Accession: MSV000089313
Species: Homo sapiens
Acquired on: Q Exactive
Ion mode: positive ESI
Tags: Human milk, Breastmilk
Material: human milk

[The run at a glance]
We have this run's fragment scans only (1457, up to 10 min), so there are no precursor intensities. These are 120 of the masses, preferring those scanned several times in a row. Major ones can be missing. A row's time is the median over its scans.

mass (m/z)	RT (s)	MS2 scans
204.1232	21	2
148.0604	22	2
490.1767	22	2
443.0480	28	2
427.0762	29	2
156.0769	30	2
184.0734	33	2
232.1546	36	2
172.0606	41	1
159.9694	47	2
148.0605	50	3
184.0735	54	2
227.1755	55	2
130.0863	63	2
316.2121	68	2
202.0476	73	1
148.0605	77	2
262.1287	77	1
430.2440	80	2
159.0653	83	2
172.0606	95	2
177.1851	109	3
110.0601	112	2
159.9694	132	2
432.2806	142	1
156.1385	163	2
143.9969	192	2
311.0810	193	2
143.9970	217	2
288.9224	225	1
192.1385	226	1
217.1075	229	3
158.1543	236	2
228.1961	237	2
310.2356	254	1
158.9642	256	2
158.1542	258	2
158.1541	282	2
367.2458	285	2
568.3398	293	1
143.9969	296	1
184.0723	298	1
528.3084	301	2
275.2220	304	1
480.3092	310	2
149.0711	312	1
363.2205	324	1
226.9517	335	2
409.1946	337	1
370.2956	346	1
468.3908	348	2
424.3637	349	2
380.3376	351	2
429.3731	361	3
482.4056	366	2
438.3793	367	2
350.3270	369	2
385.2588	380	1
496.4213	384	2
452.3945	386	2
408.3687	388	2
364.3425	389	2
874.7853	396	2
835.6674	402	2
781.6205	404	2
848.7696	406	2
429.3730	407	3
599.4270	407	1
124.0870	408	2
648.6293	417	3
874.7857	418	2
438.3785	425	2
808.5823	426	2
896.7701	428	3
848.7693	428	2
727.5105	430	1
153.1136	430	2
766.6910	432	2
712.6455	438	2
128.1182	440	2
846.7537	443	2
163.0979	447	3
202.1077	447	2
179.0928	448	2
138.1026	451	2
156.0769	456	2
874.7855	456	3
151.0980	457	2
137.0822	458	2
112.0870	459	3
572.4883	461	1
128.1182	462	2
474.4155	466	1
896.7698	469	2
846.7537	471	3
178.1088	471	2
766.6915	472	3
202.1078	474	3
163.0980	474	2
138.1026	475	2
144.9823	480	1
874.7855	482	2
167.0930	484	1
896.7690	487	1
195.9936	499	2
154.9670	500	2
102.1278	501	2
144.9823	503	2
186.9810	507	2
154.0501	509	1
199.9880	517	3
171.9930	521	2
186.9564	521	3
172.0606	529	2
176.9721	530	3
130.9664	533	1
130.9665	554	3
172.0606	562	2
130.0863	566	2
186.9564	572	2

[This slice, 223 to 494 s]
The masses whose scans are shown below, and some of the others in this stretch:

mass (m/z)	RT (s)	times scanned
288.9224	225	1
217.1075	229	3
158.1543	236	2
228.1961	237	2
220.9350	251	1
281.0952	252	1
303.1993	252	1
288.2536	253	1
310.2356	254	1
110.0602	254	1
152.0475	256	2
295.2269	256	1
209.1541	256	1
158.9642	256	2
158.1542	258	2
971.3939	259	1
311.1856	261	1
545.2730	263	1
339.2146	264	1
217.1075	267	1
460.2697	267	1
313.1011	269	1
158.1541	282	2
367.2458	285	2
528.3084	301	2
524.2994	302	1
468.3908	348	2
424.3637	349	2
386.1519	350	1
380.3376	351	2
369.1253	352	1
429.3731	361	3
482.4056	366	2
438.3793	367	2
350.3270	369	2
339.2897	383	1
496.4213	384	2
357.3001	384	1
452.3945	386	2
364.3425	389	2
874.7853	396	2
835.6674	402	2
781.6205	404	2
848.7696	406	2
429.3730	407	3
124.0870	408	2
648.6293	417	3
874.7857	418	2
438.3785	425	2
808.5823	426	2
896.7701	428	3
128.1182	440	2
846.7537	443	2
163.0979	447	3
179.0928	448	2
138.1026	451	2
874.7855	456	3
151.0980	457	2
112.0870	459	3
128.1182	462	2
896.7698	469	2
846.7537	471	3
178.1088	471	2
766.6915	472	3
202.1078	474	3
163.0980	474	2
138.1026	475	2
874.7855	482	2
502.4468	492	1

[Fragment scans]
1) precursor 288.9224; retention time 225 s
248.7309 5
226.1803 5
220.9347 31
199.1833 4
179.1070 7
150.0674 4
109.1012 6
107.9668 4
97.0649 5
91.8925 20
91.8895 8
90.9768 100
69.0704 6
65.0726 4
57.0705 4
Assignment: Reads as inorganic or metal-containing ion.

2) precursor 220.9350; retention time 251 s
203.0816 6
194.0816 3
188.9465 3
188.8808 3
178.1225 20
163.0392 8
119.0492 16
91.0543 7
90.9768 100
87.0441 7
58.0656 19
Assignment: Formula: undetermined. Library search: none.

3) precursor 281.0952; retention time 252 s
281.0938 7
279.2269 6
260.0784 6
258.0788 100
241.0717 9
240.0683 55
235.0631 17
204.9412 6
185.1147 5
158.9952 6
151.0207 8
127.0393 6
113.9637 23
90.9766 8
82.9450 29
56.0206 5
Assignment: Probably not a sample metabolite as such: iron adduct ion, FeC12H21N2O2+.

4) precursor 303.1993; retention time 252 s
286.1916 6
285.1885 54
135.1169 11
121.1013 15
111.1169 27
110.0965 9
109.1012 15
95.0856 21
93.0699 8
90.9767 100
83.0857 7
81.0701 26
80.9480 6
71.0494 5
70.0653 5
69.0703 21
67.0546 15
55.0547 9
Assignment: Neutral losses: H2O to 285.1885. Low-mass fragments fit 111.1169 C8H15+, 109.1012 C8H13+, 95.0856 C7H11+, 93.0699 C7H9+, 83.0857 C6H11+, 81.0701 C6H9+, 71.0494 C4H7O+, 70.0653 C4H8N+, 69.0703 C5H9+, 67.0546 C5H7+, 55.0547 C4H7+. Formula: undetermined. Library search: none.

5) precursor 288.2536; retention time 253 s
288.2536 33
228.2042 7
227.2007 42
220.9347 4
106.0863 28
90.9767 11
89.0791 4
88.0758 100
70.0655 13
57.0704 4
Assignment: Neutral formula C16H33NO3 ([M+H]+); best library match Lauryl diethanolamide, SMILES CCCCCCCCCCCC(=O)N(CCO)CCO. Chain isomers are possible.
Annotated peaks: 288.2536 C16H34NO3+ (precursor); 227.2007 C14H27O2+ (loss of C2H7NO); 106.0863 C4H12NO2+; 88.0758 C4H10NO+; 70.0655 C4H8N+; 57.0704 C4H9+

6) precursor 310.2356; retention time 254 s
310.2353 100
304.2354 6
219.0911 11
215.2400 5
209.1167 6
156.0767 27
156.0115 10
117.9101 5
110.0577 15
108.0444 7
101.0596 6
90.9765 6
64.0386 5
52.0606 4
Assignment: Elutes with scan 5, and the two masses fit one molecule, C16H33NO3, as [M+H]+ there and [M+Na]+ here. That would make the ion C16H33NNaO3+.

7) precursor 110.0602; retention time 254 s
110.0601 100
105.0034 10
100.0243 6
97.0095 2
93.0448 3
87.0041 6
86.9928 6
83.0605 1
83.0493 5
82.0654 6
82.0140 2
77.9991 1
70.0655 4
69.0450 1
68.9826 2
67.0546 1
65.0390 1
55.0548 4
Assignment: Tentative composition C6H8NO+. A better scan would help confirm this.

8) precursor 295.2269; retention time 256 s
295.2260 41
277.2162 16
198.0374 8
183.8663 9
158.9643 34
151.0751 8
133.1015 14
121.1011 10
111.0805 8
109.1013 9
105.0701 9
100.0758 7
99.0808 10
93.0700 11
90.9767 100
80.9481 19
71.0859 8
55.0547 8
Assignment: Likely formula C18H30O3 ([M+H]+, ion C18H31O3+). Much of the strong signal is not assigned to this ion.

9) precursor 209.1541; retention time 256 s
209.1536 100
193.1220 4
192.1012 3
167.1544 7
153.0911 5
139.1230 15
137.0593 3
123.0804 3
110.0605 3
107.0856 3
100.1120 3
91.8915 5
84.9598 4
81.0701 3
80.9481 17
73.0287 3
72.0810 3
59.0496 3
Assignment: Tentative composition C13H21O2+.

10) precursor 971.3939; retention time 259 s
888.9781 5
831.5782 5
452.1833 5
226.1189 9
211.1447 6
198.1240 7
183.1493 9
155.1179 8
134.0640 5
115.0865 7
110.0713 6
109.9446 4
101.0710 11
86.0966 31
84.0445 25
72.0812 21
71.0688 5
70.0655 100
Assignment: Low-mass fragments fit 155.1179 C8H15N2O+, 115.0865 C5H11N2O+, 110.0713 C5H8N3+, 101.0710 C4H9N2O+, 86.0966 C5H12N+, 84.0445 C4H6NO+, 72.0812 C4H10N+, 70.0655 C4H8N+. Formula: undetermined. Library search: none.

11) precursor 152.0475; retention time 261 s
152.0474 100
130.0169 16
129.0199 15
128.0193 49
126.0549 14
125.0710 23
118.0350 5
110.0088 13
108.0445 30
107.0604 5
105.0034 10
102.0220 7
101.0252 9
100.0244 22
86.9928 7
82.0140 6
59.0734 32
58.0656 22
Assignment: Low-mass fragments fit 108.0445 C6H6NO+, 58.0656 C3H8N+. Formula: undetermined. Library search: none.

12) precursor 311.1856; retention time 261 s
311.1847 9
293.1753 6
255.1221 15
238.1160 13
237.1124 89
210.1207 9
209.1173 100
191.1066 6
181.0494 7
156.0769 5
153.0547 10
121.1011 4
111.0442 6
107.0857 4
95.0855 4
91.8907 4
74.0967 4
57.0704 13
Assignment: Likely formula C17H26O5 ([M+H]+, ion C17H27O5+).
Annotated peaks: 311.1847 C17H27O5+ (precursor); 293.1753 C17H25O4+ (loss of H2O); 255.1221 C13H19O5+ (loss of C4H8); 237.1124 C13H17O4+ (loss of C4H10O); 209.1173 C12H17O3+; 191.1066 C12H15O2+; 181.0494 C9H9O4+; 153.0547 C8H9O3+; 111.0442 C6H7O2+; 95.0855 C7H11+; 57.0704 C4H9+

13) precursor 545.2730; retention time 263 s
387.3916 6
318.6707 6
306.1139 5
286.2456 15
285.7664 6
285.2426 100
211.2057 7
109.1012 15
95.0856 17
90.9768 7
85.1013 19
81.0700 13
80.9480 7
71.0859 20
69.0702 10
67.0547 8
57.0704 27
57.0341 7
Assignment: Tentatively the lipid LPI 14:0 (C23H45O12P, [M+H]+).
Annotated peaks: 285.2426 C17H33O3+; 211.2057 C14H27O+; 109.1012 C8H13+; 95.0856 C7H11+; 85.1013 C6H13+; 81.0700 C6H9+; 71.0859 C5H11+; 69.0702 C5H9+; 67.0547 C5H7+; 57.0704 C4H9+; 57.0341 C3H5O+

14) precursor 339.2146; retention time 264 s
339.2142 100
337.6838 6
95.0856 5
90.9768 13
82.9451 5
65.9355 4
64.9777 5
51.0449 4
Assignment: Composition C17H32NaO5+; not identified further. Another ion of the same compound would help confirm this.

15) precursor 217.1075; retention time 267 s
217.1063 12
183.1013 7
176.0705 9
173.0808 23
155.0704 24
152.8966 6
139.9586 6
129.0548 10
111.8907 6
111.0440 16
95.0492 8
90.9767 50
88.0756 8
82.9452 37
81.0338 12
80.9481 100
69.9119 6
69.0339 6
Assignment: Tentative composition C10H17O5+. The call may need more than this one scan. Much of the strong signal is not assigned to this ion.

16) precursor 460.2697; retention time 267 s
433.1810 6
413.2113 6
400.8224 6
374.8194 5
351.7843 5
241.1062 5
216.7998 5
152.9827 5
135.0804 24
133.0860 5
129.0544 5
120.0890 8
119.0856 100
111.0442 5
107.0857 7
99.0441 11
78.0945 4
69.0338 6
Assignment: Tentative composition C26H38NO6+. A better scan would help confirm this.
Annotated peaks: 135.0804 C9H11O+; 129.0544 C6H9O3+; 119.0856 C9H11+; 111.0442 C6H7O2+; 107.0857 C8H11+; 99.0441 C5H7O2+; 69.0338 C4H5O+

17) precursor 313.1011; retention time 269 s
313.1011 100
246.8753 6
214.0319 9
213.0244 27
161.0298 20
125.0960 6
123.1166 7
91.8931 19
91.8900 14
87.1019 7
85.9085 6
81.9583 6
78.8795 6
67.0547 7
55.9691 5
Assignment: Low-mass fragments fit 125.0960 C8H13O+, 67.0547 C5H7+. Formula: undetermined. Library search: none.

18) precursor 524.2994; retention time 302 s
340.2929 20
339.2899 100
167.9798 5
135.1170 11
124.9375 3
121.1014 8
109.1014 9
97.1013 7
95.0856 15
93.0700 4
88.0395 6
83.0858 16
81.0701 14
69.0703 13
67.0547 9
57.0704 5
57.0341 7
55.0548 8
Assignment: Composition C24H47NO9P+; not identified further. Class: Glycerophospholipids.
Annotated peaks: 339.2899 C21H39O3+; 135.1170 C10H15+; 121.1014 C9H13+; 109.1014 C8H13+; 97.1013 C7H13+; 95.0856 C7H11+; 93.0700 C7H9+; 88.0395 C3H6NO2+; 83.0858 C6H11+; 81.0701 C6H9+; 69.0703 C5H9+; 67.0547 C5H7+; 57.0704 C4H9+; 57.0341 C3H5O+; 55.0548 C4H7+

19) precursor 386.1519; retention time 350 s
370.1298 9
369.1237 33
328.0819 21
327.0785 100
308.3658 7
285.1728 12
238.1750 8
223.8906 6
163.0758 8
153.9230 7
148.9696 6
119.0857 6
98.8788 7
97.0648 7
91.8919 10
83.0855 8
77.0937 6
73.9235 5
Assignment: Composition C21H25NO4P+; not identified further. Another ion of the same compound would help confirm this.
Annotated peaks: 327.0785 C18H16O4P+ (loss of C3H9N); 119.0857 C9H11+; 97.0648 C6H9O+; 83.0855 C6H11+

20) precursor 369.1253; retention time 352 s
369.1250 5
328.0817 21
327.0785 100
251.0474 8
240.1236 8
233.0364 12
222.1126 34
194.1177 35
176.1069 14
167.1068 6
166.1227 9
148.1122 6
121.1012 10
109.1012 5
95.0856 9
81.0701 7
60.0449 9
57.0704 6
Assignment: Likely formula C21H21O4P ([M+H]+, ion C21H22O4P+).
Possible structures for C21H21O4P [M+H]+ (probability): 2-Isopropylphenyl diphenyl phosphate, CC(C)c1ccccc1OP(=O)(Oc1ccccc1)Oc1ccccc1 15%; diphenyl (4-propan-2-ylphenyl) phosphate, CC(C)c1ccc(OP(=O)(Oc2ccccc2)Oc2ccccc2)cc1 11%; other 74%
Annotated peaks: 369.1250 C21H22O4P+ (precursor); 327.0785 C18H16O4P+ (loss of C3H6); 251.0474 C12H12O4P+; 233.0364 C12H10O3P+; 121.1012 C9H13+; 109.1012 C8H13+; 95.0856 C7H11+; 81.0701 C6H9+; 57.0704 C4H9+

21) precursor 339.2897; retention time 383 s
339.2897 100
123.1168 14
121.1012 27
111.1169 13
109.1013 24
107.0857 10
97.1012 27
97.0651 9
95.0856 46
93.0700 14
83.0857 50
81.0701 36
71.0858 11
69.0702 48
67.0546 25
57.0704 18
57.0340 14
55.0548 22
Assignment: Composition C21H39O3+; not identified further.
Annotated peaks: 339.2897 C21H39O3+ (precursor); 123.1168 C9H15+; 121.1012 C9H13+; 111.1169 C8H15+; 109.1013 C8H13+; 107.0857 C8H11+; 97.1012 C7H13+; 97.0651 C6H9O+; 95.0856 C7H11+; 93.0700 C7H9+; 83.0857 C6H11+; 81.0701 C6H9+; 71.0858 C5H11+; 69.0702 C5H9+; 67.0546 C5H7+; 57.0704 C4H9+; 57.0340 C3H5O+; 55.0548 C4H7+

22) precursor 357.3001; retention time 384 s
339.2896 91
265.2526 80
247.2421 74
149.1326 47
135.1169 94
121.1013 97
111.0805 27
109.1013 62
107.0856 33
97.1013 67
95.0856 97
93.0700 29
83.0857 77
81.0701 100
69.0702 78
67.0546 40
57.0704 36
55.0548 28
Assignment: Tentatively the lipid MG 18:1 (C21H40O4, [M+H]+).
Annotated peaks: 339.2896 C21H39O3+ (loss of H2O); 265.2526 C18H33O+ (loss of C3H8O3); 247.2421 C18H31+; 149.1326 C11H17+; 135.1169 C10H15+; 121.1013 C9H13+; 111.0805 C7H11O+; 109.1013 C8H13+; 107.0856 C8H11+; 97.1013 C7H13+; 95.0856 C7H11+; 93.0700 C7H9+; 83.0857 C6H11+; 81.0701 C6H9+; 69.0702 C5H9+; 67.0546 C5H7+; 57.0704 C4H9+; 55.0548 C4H7+

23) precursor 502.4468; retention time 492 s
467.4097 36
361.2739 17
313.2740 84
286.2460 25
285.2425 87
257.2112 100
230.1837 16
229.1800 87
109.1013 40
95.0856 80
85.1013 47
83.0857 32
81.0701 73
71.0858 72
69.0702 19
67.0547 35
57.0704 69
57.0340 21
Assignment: DG 26:0, C29H56O5, [M+NH4]+; diacylglycerol by its class-specific fragments. Sum composition; the individual chains are not resolved.
Annotated peaks: 467.4097 C29H55O4+ (loss of H2O + NH3); 313.2740 C19H37O3+; 285.2425 C17H33O3+; 257.2112 C15H29O3+; 229.1800 C13H25O3+; 109.1013 C8H13+; 95.0856 C7H11+; 85.1013 C6H13+; 83.0857 C6H11+; 81.0701 C6H9+; 71.0858 C5H11+; 69.0702 C5H9+; 67.0547 C5H7+; 57.0704 C4H9+; 57.0340 C3H5O+

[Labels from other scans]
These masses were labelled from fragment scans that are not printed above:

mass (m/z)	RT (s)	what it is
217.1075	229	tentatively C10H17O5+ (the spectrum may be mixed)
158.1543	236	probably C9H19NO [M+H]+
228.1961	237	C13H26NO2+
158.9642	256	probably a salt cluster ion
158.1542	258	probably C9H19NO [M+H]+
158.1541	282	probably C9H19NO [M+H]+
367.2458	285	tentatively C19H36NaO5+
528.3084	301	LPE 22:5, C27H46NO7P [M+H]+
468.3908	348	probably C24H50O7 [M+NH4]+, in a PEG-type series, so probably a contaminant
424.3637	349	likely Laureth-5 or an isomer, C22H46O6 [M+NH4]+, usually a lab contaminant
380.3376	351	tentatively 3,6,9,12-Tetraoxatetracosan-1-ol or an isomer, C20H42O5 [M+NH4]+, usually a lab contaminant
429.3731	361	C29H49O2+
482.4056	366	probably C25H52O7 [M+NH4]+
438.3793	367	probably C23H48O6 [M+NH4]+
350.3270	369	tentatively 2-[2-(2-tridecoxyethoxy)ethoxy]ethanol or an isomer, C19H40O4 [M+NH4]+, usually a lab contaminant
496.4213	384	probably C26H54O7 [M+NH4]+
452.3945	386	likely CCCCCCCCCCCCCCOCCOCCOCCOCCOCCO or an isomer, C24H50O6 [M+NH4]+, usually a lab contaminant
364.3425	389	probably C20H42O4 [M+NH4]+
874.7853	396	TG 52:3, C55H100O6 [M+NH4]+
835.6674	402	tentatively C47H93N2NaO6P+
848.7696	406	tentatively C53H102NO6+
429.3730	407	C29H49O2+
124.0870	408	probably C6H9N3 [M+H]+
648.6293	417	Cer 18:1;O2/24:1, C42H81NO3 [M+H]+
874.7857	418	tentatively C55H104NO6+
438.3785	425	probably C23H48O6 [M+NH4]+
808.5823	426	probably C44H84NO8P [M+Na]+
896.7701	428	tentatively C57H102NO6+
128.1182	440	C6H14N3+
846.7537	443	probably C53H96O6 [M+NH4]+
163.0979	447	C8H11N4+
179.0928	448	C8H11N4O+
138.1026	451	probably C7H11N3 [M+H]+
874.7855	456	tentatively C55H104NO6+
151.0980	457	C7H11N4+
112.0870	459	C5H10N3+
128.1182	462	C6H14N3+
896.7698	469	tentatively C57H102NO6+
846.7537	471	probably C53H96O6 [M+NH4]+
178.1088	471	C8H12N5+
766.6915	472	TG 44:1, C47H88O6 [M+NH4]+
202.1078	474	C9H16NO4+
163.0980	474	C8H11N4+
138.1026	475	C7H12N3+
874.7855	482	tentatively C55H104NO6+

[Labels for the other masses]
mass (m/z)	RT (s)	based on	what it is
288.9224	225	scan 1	probably an inorganic or metal-containing ion
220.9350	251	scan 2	unlabelled
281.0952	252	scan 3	probably an iron adduct ion
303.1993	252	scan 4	unlabelled
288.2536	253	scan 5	putatively Lauryl diethanolamide or an isomer, C16H33NO3 [M+H]+, usually a lab contaminant
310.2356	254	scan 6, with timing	probably [M+Na]+ of the molecule that gives 288.2536 (putatively Lauryl diethanolamide or an isomer), usually a lab contaminant
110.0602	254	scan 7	tentatively C6H8NO+
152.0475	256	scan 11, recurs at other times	unlabelled (perhaps background, or a peak's tail)
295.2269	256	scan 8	probably C18H30O3 [M+H]+ (the spectrum may be mixed)
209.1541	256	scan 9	tentatively C13H21O2+
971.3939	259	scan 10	unlabelled
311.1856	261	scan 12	probably C17H26O5 [M+H]+
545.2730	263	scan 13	tentatively LPI 14:0, C23H45O12P [M+H]+
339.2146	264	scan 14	probably C17H32NaO5+
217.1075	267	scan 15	tentatively C10H17O5+ (the spectrum may be mixed)
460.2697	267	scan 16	tentatively C26H38NO6+
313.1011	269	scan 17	unlabelled
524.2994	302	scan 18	C24H47NO9P+
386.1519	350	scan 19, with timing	probably [M+NH4]+ of the molecule that gives 369.1253 (C21H21O4P)
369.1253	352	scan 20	probably C21H21O4P [M+H]+
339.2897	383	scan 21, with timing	probably [M+H-H2O]+ of the molecule that gives 357.3001 (tentatively MG 18:1)
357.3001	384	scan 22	tentatively MG 18:1, C21H40O4 [M+H]+
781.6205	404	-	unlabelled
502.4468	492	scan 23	DG 26:0, C29H56O5 [M+NH4]+

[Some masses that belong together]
- At 253 s, 2 masses probably come from one molecule, putatively Lauryl diethanolamide or an isomer (C16H33NO3), usually a lab contaminant: 288.2536 [M+H]+ and 310.2356 [M+Na]+.
- At 352 s, 2 masses probably come from one molecule, C21H21O4P: 369.1253 [M+H]+ and 386.1519 [M+NH4]+.
- At 384 s, 2 masses probably come from one molecule, tentatively MG 18:1 (C21H40O4): 357.3001 [M+H]+ and 339.2897 [M+H-H2O]+.